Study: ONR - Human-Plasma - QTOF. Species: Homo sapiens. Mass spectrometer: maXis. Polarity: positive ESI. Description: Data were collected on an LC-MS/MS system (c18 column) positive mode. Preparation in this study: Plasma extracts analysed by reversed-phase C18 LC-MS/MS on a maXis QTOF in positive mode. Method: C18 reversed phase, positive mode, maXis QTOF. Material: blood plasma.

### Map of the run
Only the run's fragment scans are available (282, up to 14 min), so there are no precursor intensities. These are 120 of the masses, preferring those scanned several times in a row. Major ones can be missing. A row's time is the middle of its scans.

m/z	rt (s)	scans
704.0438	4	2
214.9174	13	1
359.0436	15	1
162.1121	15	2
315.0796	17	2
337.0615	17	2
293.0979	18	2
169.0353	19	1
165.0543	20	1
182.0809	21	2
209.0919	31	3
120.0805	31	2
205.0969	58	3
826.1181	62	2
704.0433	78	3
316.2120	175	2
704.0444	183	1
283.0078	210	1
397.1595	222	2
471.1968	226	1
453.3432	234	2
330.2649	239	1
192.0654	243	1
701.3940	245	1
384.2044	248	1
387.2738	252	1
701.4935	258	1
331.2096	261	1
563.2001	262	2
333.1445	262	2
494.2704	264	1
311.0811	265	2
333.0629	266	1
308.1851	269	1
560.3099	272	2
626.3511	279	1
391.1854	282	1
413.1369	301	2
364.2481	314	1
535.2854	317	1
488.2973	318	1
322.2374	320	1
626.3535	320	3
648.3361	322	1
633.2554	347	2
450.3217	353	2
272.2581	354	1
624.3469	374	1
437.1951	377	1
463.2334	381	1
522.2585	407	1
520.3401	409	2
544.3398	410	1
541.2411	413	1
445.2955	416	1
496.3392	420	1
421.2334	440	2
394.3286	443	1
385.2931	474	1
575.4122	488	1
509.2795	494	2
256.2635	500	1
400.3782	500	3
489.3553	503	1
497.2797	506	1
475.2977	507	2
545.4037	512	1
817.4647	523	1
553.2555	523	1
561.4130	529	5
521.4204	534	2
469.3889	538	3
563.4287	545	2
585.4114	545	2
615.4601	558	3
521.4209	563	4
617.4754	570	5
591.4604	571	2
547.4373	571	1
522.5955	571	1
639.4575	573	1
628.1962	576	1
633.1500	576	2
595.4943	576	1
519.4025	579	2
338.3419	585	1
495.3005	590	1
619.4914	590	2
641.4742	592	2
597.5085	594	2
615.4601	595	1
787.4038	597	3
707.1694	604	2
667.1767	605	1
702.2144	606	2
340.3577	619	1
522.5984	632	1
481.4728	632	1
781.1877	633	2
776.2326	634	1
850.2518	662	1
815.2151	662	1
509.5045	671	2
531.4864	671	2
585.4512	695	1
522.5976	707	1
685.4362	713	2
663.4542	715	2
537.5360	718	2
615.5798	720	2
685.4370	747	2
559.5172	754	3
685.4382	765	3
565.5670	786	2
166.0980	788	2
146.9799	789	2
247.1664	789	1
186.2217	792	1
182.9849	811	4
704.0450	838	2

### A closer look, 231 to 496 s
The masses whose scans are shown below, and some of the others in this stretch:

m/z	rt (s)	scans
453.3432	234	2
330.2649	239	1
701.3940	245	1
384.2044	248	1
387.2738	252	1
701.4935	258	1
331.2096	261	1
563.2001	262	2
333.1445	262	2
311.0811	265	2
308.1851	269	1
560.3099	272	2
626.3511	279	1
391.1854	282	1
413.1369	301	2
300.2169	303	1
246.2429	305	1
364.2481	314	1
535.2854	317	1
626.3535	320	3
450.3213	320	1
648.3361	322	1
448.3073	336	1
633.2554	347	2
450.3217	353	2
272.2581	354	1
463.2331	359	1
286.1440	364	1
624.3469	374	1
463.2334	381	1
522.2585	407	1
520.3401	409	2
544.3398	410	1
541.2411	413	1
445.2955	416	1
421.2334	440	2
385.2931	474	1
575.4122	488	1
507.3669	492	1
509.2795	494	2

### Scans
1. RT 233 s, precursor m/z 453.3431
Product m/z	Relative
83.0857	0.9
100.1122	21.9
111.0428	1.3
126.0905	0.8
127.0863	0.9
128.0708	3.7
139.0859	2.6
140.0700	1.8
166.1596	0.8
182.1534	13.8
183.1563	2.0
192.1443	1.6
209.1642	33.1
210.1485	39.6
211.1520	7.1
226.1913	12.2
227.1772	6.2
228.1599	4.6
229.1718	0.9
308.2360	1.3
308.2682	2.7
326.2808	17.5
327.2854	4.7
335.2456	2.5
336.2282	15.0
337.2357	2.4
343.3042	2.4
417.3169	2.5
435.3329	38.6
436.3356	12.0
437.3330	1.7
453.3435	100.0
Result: The ion is C24H45N4O4+. Class: Lactams.
Assigned peaks: 100.1122 C6H14N+; 128.0708 C6H10NO2+; 139.0859 C7H11N2O+; 140.0700 C7H10NO2+; 182.1534 C11H20NO+; 209.1642 C12H21N2O+; 210.1485 C12H20NO2+; 226.1913 C12H24N3O+; 228.1599 C12H22NO3+; 308.2682 C18H34N3O+; 335.2456 C23H31N2+; 336.2282 C18H30N3O3+; 337.2357 C20H33O4+; 343.3042 C18H39N4O2+; 435.3329 C24H43N4O3+ loss of H2O; 453.3435 C24H45N4O4+ (precursor)

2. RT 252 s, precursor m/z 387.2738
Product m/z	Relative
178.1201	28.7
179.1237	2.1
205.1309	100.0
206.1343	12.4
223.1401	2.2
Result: The ion is C20H36N4NaO2+.
Assigned peaks: 178.1201 C9H17NNaO+; 205.1309 C10H18N2NaO+

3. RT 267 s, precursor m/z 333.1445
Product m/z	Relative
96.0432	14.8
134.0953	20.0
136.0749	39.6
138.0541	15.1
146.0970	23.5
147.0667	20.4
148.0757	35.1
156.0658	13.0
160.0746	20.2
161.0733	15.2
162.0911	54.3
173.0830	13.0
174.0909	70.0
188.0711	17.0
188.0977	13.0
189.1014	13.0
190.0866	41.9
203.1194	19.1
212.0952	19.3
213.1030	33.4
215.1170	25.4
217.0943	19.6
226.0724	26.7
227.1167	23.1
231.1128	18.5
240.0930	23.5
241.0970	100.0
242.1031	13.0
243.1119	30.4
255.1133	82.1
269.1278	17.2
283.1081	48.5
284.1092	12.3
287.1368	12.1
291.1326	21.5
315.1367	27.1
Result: Best ion formula, uncertain: C17H21N2O5+.
Assigned peaks: 96.0432 C5H6NO+; 134.0953 C9H12N+; 136.0749 C8H10NO+; 138.0541 C7H8NO2+; 146.0970 C10H12N+; 147.0667 C9H9NO+•; 148.0757 C9H10NO+; 156.0658 C7H10NO3+; 160.0746 C10H10NO+; 162.0911 C10H12NO+; 173.0830 C11H11NO+•; 174.0909 C11H12NO+; 188.0711 C11H10NO2+; 189.1014 C11H13N2O+; 190.0866 C11H12NO2+; 215.1170 C13H15N2O+; 226.0724 C13H10N2O2+•; 227.1167 C14H15N2O+; 231.1128 C13H15N2O2+; 241.0970 C14H13N2O2+ loss of C3H8O3; 243.1119 C14H15N2O2+ loss of C3H6O3; 255.1133 C15H15N2O2+ loss of C2H6O3; 269.1278 C16H17N2O2+ loss of CH2O2 + H2O; 283.1081 C16H15N2O3+; 291.1326 C15H19N2O4+ loss of C2H2O

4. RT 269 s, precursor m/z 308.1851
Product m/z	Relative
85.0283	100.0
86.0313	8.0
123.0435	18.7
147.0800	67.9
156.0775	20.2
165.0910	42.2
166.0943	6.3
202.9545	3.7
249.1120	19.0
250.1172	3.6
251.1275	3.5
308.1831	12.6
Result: The ion is C17H26NO4+.
Assigned peaks: 85.0283 C4H5O2+; 123.0435 C7H7O2+; 147.0800 C10H11O+; 165.0910 C10H13O2+; 249.1120 C14H17O4+ loss of C3H9N; 308.1831 C17H26NO4+ (precursor)

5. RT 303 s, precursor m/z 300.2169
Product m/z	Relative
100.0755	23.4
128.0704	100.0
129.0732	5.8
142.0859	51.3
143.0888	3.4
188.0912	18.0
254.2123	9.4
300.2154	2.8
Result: Ion C16H30NO4+, likely [M+H]+ of C16H29NO4; structure open. Class: Carboxylic acids and derivatives.
Assigned peaks: 100.0755 C5H10NO+; 128.0704 C6H10NO2+; 142.0859 C7H12NO2+; 188.0912 C8H14NO4+; 300.2154 C16H30NO4+ (precursor)
Ranked candidates for C16H29NO4 [M+H]+: 0.22 4-(2-ethylhexoxy)-4-oxo-2-pyrrolidin-1-ylbutanoic acid, CCCCC(CC)COC(=O)CC(C(=O)O)N1CCCC1; 0.08 CCCCC(CC)COC(=O)CCN1CCCC1C(=O)O (in silico); 0.70 other

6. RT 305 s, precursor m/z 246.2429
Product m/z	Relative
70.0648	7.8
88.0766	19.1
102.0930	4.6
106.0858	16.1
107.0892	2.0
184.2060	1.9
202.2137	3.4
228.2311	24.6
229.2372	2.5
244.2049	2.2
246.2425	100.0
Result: The ion is C14H32NO2+.
Assigned peaks: 184.2060 C12H26N+ loss of C2H6O2; 228.2311 C14H30NO+ loss of H2O; 246.2425 C14H32NO2+ (precursor)

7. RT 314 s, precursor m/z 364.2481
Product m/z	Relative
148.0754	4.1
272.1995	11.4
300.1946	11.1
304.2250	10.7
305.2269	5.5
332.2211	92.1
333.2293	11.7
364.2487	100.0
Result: Level 4: C21H34NO4+.
Assigned peaks: 148.0754 C9H10NO+; 272.1995 C18H26NO+ loss of C3H8O3; 300.1946 C19H26NO2+; 304.2250 C19H30NO2+ loss of C2H4O2; 332.2211 C20H30NO3+ loss of CH4O; 333.2293 C20H31NO3+•; 364.2487 C21H34NO4+ (precursor)

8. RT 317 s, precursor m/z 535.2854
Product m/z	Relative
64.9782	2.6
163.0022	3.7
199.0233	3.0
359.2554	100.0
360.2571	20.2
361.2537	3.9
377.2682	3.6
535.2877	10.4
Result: Ion C27H44NaO9+, likely [M+Na]+ of C27H44O9; structure open. Class: Steroids and steroid derivatives.
Assigned peaks: 359.2554 C21H36NaO3+; 535.2877 C27H44NaO9+ (precursor)
Ranked candidates for C27H44O9 [M+Na]+: 0.09 Pregnanetriol 3a-O-b-glucuronide, CC(O)C1(O)CCC2C3CCC4CC(OC5OC(C(=O)O)C(O)C(O)C5O)CCC4(C)C3CCC21C; 0.04 CC(O)C1CCC2C3CC(O)C4CC(OC5OC(C(=O)O)C(O)C(O)C5O)CCC4(C)C3CCC12C; 0.87 other

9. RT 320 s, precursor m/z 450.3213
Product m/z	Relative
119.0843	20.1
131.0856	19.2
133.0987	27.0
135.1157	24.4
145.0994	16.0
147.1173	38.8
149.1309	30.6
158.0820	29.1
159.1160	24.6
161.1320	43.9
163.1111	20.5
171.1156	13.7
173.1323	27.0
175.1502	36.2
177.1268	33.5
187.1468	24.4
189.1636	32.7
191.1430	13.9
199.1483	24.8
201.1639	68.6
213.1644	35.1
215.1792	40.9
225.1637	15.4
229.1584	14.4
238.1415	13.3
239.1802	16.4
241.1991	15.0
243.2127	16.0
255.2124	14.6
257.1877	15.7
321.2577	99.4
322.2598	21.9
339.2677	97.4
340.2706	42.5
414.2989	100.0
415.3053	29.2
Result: Neutral formula C26H43NO5 ([M+H]+); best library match Glycoursodeoxycholic acid, SMILES CC(CCC(=O)NCC(=O)O)C1CCC2C3C(O)CC4CC(O)CCC4(C)C3CCC12C. The spectrum does not separate it from glycodeoxycholic acid (CC(CCC(=O)NCC(=O)O)C1CCC2C3CCC4CC(O)CCC4(C)C3CC(O)C12C). Belongs to Lipids and lipid-like molecules > Steroids and steroid derivatives.
Assigned peaks: 119.0843 C9H11+; 131.0856 C10H11+; 135.1157 C10H15+; 147.1173 C11H15+; 159.1160 C12H15+; 161.1320 C12H17+; 163.1111 C11H15O+; 171.1156 C13H15+; 173.1323 C13H17+; 177.1268 C12H17O+; 187.1468 C14H19+; 189.1636 C14H21+; 191.1430 C13H19O+; 199.1483 C15H19+; 201.1639 C15H21+; 215.1792 C16H23+; 225.1637 C17H21+; 229.1584 C16H21O+; 321.2577 C24H33+; 339.2677 C24H35O+; 414.2989 C26H40NO3+ loss of 2 H2O

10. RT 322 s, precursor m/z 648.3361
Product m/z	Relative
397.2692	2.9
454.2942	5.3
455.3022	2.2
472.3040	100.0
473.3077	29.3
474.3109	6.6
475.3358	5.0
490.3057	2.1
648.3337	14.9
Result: Ion C32H51NNaO11+, likely [M+Na]+ of C32H51NO11; structure open.
Assigned peaks: 454.2942 C28H40NO4+; 475.3358 C27H48NaO5+; 648.3337 C32H51NNaO11+ (precursor)
Ranked candidates for C32H51NO11 [M+Na]+: 0.14 Glycochenodeoxycholic acid 3-glucuronide, CC(CCC(=O)NCC(=O)O)C1CCC2C3C(O)CC4CC(OC5OC(C(=O)O)C(O)C(O)C5O)CCC4(C)C3CCC12C; 0.10 CC(CCC(=O)NCC(=O)O)C1CCC2C3CCC4CC(OC5OC(C(=O)O)C(O)C(O)C5O)CCC4(C)C3CC(O)C12C (in silico); 0.76 other

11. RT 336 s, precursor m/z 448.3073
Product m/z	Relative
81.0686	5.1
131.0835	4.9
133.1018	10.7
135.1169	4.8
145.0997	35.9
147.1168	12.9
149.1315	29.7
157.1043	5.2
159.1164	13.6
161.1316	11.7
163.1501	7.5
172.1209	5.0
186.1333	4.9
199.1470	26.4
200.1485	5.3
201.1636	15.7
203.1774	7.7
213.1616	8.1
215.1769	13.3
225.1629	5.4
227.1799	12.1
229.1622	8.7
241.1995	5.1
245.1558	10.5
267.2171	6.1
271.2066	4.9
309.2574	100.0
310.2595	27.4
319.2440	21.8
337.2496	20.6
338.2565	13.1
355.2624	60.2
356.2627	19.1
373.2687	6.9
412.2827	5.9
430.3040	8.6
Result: The ion is C26H42NO5+. Class: Steroids and steroid derivatives.
Assigned peaks: 133.1018 C10H13+; 135.1169 C10H15+; 147.1168 C11H15+; 149.1315 C11H17+; 159.1164 C12H15+; 161.1316 C12H17+; 199.1470 C15H19+; 201.1636 C15H21+; 225.1629 C17H21+; 227.1799 C17H23+; 309.2574 C23H33+; 355.2624 C24H35O2+ loss of C2H7NO3; 412.2827 C26H38NO3+ loss of 2 H2O

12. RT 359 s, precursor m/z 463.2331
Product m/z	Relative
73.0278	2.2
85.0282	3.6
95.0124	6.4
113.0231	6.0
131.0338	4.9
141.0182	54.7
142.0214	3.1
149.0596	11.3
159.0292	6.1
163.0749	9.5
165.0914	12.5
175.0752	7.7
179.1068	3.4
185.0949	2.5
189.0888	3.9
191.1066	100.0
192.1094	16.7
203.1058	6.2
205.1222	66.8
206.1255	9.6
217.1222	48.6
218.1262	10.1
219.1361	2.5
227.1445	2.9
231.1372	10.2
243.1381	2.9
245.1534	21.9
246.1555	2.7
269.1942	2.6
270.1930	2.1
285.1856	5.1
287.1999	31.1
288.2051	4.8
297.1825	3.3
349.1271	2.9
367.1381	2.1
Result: The ion is C25H35O8+.
Assigned peaks: 95.0124 C5H3O2+; 113.0231 C5H5O3+; 131.0338 C5H7O4+; 141.0182 C6H5O4+; 149.0596 C9H9O2+; 159.0292 C6H7O5+; 163.0749 C10H11O2+; 165.0914 C10H13O2+; 175.0752 C11H11O2+; 191.1066 C12H15O2+; 203.1058 C13H15O2+; 205.1222 C13H17O2+; 217.1222 C14H17O2+; 231.1372 C15H19O2+; 245.1534 C16H21O2+; 285.1856 C19H25O2+; 287.1999 C19H27O2+

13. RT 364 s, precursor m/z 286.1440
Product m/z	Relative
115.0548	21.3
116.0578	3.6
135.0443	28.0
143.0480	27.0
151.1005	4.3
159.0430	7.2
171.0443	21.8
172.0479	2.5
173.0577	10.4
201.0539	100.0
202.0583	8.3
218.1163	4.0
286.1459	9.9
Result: Putatively Piperine (C17H19NO3, [M+H]+): O=C(C=CC=Cc1ccc2c(c1)OCO2)N1CCCCC1.
Assigned peaks: 115.0548 C9H7+; 135.0443 C8H7O2+; 143.0480 C10H7O+; 159.0430 C10H7O2+; 171.0443 C11H7O2+; 201.0539 C12H9O3+ (*C(=O)C=CC=Cc1ccc2c(c1)OCO2); 286.1459 C17H20NO3+ (precursor)

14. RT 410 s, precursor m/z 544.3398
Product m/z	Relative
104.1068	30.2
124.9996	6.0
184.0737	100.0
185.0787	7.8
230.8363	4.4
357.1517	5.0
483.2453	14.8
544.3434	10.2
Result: lysophosphatidylcholine; LPC 20:4; C28H50NO7P; [M+H]+.
Assigned peaks: 104.1068 C5H14NO+; 124.9996 C2H6O4P+; 184.0737 C5H15NO4P+; 544.3434 C28H51NO7P+ (precursor)

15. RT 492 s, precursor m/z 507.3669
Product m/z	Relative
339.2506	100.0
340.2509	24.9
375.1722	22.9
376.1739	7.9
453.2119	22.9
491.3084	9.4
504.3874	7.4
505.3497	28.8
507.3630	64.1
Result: Tentative formulas, best first: C30H51O6+, score 0.22.

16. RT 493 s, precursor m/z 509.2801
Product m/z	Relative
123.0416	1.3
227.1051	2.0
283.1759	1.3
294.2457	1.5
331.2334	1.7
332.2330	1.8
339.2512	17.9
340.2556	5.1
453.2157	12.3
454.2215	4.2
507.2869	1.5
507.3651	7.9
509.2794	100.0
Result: Best ion formula, uncertain: C29H43NaO4P+. This ion alone may not settle the call.

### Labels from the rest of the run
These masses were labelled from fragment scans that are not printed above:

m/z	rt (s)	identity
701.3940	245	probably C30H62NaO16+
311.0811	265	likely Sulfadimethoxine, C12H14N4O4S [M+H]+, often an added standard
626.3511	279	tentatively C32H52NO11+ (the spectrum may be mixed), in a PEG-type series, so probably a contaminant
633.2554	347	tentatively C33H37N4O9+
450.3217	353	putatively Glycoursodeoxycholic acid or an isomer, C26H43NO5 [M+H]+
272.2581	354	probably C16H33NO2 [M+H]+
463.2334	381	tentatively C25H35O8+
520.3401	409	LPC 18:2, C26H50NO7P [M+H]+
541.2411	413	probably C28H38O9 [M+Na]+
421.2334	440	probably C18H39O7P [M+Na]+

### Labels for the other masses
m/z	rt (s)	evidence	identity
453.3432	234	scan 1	C24H45N4O4+
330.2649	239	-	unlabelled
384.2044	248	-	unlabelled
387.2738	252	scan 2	C20H36N4NaO2+
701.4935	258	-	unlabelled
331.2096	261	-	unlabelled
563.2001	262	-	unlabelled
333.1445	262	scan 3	tentatively C17H21N2O5+
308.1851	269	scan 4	C17H26NO4+
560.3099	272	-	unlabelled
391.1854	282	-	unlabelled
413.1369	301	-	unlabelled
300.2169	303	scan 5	probably C16H29NO4 [M+H]+
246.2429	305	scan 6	C14H32NO2+
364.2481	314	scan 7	C21H34NO4+
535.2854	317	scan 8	probably C27H44O9 [M+Na]+
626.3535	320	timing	probably [M+H]+ of the molecule that gives 648.3361 (C32H51NO11)
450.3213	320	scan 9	putatively Glycoursodeoxycholic acid or an isomer, C26H43NO5 [M+H]+
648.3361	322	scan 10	probably C32H51NO11 [M+Na]+
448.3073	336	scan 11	C26H42NO5+
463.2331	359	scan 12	C25H35O8+
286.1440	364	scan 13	putatively Piperine, C17H19NO3 [M+H]+
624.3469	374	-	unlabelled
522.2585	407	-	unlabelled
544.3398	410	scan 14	LPC 20:4, C28H50NO7P [M+H]+
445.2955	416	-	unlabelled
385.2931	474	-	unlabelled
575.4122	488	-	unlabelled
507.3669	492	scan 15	unlabelled
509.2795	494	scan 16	tentatively C29H43NaO4P+

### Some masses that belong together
- At 322 s, 2 masses probably come from one molecule, C32H51NO11: 648.3361 [M+Na]+ and 626.3535 [M+H]+.